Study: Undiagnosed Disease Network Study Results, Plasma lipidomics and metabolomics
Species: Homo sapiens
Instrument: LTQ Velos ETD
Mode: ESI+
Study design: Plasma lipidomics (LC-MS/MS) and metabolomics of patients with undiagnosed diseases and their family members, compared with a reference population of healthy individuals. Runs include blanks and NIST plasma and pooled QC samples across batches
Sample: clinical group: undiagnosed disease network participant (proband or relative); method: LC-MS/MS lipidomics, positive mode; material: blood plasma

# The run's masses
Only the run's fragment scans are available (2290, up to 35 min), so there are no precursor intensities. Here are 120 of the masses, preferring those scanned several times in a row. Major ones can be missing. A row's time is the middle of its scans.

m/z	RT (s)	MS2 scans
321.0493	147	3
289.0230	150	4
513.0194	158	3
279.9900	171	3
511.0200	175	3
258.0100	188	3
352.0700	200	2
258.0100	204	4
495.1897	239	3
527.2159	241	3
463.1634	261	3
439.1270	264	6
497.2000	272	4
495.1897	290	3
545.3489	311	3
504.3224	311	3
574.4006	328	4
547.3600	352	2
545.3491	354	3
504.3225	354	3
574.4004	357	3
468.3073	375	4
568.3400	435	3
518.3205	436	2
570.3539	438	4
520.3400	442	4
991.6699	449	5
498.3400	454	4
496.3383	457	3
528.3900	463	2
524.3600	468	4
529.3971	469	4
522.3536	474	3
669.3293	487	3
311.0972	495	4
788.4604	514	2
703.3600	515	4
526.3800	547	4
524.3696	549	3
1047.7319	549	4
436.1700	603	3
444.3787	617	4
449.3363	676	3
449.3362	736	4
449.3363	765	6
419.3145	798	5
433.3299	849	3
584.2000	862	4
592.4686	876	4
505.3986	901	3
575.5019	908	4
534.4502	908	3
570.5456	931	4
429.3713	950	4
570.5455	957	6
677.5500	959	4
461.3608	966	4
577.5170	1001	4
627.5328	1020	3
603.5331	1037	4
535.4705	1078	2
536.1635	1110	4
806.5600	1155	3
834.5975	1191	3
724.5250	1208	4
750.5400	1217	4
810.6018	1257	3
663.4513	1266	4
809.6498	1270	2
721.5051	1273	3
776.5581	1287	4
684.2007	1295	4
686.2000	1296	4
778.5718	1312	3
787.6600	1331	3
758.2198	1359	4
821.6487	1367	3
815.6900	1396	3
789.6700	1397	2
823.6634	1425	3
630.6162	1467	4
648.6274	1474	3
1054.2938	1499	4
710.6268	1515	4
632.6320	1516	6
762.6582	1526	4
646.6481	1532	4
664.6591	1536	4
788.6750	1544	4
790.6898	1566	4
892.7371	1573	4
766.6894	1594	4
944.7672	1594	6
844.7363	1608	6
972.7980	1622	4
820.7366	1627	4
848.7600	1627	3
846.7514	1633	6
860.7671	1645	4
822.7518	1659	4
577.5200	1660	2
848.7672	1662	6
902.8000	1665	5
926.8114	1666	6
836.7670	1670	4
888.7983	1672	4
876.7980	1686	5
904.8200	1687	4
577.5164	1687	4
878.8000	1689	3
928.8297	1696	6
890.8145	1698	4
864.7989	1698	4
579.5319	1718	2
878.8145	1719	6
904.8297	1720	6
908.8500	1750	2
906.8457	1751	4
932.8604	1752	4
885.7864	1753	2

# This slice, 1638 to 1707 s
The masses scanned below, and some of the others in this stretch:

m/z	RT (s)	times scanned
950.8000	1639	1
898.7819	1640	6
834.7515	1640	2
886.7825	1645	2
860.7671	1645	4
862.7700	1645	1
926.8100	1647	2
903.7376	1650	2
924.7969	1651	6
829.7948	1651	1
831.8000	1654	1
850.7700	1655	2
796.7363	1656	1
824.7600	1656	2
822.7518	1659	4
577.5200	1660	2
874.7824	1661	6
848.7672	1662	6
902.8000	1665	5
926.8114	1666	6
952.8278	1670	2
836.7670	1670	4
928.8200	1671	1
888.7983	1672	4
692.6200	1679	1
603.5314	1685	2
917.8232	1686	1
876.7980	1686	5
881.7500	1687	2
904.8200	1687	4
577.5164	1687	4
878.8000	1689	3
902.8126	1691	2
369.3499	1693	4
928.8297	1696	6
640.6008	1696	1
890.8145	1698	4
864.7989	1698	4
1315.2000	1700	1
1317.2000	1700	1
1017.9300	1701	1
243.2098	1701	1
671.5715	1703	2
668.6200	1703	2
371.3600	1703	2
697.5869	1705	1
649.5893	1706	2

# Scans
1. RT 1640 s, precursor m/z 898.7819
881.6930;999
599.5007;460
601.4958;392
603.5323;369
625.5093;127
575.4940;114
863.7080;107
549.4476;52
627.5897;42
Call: Peaks explained: 627.5897 C39H79O5+, 603.5323 C39H71O4+, 599.5007 C39H67O4+. triacylglycerol; TG 54:5; C57H100O6; [M+NH4]+. Sum composition; the individual chains are not resolved.

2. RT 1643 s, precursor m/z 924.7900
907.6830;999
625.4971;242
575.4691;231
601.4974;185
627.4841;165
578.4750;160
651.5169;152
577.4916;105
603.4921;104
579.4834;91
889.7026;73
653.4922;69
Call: Tentative composition C59H104NO6+. The selected precursor is its M+2 isotope peak.

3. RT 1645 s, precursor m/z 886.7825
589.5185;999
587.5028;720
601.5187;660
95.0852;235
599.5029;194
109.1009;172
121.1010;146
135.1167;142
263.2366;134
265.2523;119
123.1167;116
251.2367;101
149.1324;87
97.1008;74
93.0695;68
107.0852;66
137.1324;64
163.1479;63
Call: Fragment formulas: 601.5187 C39H69O4+, 599.5029 C39H67O4+, 589.5185 C38H69O4+, 587.5028 C38H67O4+, 109.1009 C8H13+, 95.0852 C7H11+. Level 3: TG 53:4 | C56H100O6 | [M+NH4]+.

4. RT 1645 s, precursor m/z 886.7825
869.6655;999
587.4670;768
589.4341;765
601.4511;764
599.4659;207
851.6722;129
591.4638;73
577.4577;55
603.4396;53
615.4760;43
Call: Tentative composition C56H104NO6+. Some main peaks are unassigned, so the spectrum may be mixed.

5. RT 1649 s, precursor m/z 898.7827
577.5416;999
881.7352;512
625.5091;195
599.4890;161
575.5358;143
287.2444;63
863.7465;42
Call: Composition C57H104NO6+; not identified further.

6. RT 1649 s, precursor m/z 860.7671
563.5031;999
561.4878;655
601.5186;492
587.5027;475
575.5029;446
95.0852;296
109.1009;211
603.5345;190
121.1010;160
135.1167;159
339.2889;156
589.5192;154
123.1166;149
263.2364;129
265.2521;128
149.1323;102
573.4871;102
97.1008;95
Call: Assigned ions: 601.5186 C39H69O4+, 587.5027 C38H67O4+, 563.5031 C36H67O4+, 561.4878 C36H65O4+. [M+NH4]+ of TG 51:3, C54H98O6 (rule-based lipid annotation).

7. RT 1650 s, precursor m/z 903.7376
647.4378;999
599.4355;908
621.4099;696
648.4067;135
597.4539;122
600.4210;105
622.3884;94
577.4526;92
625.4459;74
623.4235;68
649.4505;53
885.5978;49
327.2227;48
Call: Composition C57H100NaO6+; not identified further. This scan alone may not settle the call.

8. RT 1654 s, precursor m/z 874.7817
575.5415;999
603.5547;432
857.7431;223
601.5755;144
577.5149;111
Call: Tentative composition C55H104NO6+. This scan alone may not settle the call.

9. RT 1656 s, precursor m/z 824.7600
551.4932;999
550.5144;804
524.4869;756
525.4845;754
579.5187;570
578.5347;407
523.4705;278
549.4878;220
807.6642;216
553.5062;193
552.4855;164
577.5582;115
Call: Tentative composition C51H100NO6+. The selected precursor is its M+2 isotope peak.

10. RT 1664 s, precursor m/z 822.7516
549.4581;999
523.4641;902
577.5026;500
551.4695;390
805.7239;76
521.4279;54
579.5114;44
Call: Tentative composition C51H100NO6+.

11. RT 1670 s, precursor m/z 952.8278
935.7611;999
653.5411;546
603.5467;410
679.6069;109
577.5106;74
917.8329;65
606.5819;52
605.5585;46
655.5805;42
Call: Tentative composition C61H110NO6+. This scan alone may not settle the call.

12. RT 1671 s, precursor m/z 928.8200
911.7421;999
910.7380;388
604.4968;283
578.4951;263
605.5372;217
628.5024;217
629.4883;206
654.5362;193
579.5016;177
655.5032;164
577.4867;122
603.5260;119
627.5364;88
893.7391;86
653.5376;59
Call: Composition C59H108NO6+; not identified further. The selected precursor is its M+2 isotope peak.

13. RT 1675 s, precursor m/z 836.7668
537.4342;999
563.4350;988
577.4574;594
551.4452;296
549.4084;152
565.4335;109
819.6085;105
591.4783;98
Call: Composition C52H102NO6+; not identified further. This scan alone may not settle the call. Some main peaks are unassigned, so the spectrum may be mixed.

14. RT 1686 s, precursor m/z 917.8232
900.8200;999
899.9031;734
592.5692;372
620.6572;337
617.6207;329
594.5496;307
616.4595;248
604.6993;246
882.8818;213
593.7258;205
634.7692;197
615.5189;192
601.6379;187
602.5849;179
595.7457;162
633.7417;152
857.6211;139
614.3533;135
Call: Tentative composition C57H109N2O6+. This scan alone may not settle the call.

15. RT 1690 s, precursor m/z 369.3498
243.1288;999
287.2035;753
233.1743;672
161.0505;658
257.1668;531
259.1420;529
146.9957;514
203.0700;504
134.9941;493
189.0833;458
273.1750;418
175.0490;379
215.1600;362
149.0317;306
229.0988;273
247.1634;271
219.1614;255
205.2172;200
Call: Composition C27H45+; not identified further. This scan alone may not settle the call. Some main peaks are unassigned, so the spectrum may be mixed.

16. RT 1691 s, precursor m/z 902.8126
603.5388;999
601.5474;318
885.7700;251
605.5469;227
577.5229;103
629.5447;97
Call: Tentative composition C57H108NO6+. This scan alone may not settle the call.

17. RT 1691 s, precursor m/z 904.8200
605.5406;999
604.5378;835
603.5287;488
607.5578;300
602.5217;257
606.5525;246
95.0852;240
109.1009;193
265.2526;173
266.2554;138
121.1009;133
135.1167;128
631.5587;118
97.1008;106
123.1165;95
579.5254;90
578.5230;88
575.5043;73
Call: Tentative composition C57H108NO6+. The selected precursor is its M+2 isotope peak.

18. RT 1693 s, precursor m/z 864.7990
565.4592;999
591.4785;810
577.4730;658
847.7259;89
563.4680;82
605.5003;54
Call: Composition C54H106NO6+; not identified further. This scan alone may not settle the call. Some main peaks are unassigned, so the spectrum may be mixed.

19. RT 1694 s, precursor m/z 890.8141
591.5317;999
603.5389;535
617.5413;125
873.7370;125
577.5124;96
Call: Composition C56H108NO6+; not identified further. This scan alone may not settle the call.

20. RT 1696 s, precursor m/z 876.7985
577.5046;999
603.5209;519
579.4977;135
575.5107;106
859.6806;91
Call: Composition C55H106NO6+; not identified further. Likely class: Glycerolipids. This scan alone may not settle the call.

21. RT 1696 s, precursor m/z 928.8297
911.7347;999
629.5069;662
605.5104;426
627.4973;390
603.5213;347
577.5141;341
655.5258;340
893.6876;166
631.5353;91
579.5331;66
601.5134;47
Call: Composition C59H110NO6+; not identified further. This scan alone may not settle the call. Some main peaks are unassigned, so the spectrum may be mixed.

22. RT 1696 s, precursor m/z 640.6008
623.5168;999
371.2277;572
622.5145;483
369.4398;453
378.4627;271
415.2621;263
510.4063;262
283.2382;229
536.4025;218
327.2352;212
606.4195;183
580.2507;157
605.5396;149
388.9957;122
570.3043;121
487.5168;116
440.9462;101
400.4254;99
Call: Tentative composition C43H78NO2+. This scan alone may not settle the call. Some main peaks are unassigned, so the spectrum may be mixed.

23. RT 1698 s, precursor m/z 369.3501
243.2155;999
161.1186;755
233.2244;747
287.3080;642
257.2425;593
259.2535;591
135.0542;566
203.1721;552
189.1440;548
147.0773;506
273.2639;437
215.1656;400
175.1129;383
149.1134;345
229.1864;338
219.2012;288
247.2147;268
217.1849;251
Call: Composition C27H45+; not identified further. This scan alone may not settle the call. Some main peaks are unassigned, so the spectrum may be mixed.

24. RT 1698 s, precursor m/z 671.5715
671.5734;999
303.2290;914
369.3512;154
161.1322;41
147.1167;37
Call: Peaks explained: 369.3512 C27H45+, 303.2290 C18H32NaO2+, 161.1322 C12H17+, 147.1167 C11H15+. Tentatively the lipid CE 18:2 (C45H76O2, [M+Na]+).

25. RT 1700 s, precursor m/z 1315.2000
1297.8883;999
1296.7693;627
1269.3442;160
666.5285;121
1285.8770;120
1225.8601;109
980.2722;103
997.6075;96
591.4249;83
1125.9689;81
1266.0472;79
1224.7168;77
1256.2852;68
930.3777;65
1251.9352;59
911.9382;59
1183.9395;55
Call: Composition C90H156NO4+; not identified further. Another ion of the same compound would help confirm this. Some main peaks are unassigned, so the spectrum may be mixed.

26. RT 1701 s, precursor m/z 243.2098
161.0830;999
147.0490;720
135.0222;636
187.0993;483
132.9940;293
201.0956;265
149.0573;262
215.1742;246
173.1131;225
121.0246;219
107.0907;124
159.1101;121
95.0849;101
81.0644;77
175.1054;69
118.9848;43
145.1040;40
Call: Composition C18H27+; not identified further. This scan alone may not settle the call. Some main peaks are unassigned, so the spectrum may be mixed.

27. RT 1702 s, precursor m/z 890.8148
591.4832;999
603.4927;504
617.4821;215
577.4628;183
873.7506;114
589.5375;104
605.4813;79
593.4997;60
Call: Tentative composition C56H108NO6+. Likely class: Glycerolipids.

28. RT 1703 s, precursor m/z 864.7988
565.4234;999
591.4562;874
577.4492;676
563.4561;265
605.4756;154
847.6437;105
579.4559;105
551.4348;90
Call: Composition C54H106NO6+; not identified further. This scan alone may not settle the call. Some main peaks are unassigned, so the spectrum may be mixed.

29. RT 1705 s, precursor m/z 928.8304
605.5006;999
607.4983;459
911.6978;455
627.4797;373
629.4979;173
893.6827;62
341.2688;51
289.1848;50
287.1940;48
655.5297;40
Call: Composition C59H110NO6+; not identified further.

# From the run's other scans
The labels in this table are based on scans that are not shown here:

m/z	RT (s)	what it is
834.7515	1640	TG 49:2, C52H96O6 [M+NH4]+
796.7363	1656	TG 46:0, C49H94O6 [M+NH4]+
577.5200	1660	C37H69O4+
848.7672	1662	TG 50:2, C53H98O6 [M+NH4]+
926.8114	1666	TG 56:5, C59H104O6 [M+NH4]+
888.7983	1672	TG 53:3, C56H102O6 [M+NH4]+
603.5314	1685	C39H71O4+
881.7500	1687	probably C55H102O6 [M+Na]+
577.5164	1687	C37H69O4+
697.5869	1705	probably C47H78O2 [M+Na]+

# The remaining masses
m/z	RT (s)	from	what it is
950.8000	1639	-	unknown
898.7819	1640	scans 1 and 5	TG 54:5, C57H100O6 [M+NH4]+
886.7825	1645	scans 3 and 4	TG 53:4, C56H100O6 [M+NH4]+
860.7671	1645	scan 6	TG 51:3, C54H98O6 [M+NH4]+
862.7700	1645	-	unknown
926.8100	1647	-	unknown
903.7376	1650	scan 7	probably C57H100NaO6+
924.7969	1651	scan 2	perhaps an isotope peak of C59H104NO6+
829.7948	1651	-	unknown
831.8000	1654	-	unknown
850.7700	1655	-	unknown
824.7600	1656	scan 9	perhaps an isotope peak of C51H100NO6+
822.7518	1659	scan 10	tentatively C51H100NO6+
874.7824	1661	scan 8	tentatively C55H104NO6+
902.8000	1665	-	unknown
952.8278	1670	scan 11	tentatively C61H110NO6+
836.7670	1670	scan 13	probably C52H102NO6+ (the spectrum may be mixed)
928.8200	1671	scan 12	perhaps an isotope peak of C59H108NO6+
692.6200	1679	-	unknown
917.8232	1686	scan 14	tentatively C57H109N2O6+
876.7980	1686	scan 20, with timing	probably [M+NH4]+ of the molecule that gives 881.7500 (C55H102O6)
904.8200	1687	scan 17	perhaps an isotope peak of C57H108NO6+
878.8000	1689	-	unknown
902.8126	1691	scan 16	tentatively C57H108NO6+
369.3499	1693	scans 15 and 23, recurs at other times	probably C27H45+ (the spectrum may be mixed) (perhaps background, or a peak's tail)
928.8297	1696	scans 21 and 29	probably C59H110NO6+ (the spectrum may be mixed)
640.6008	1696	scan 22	tentatively C43H78NO2+ (the spectrum may be mixed)
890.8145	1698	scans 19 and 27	probably C56H108NO6+
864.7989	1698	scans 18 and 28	probably C54H106NO6+ (the spectrum may be mixed)
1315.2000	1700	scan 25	probably C90H156NO4+ (the spectrum may be mixed)
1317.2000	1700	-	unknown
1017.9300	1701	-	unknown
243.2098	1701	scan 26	probably C18H27+ (the spectrum may be mixed)
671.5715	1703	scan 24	tentatively CE 18:2, C45H76O2 [M+Na]+
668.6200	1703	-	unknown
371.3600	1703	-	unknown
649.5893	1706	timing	probably [M+H]+ of the molecule that gives 671.5715 (tentatively CE 18:2)

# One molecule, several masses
- At 1687 s, 2 masses probably come from one molecule, C55H102O6: 881.7500 [M+Na]+ and 876.7980 [M+NH4]+.
- At 1703 s, 2 masses probably come from one molecule, tentatively CE 18:2 (C45H76O2): 671.5715 [M+Na]+ and 649.5893 [M+H]+.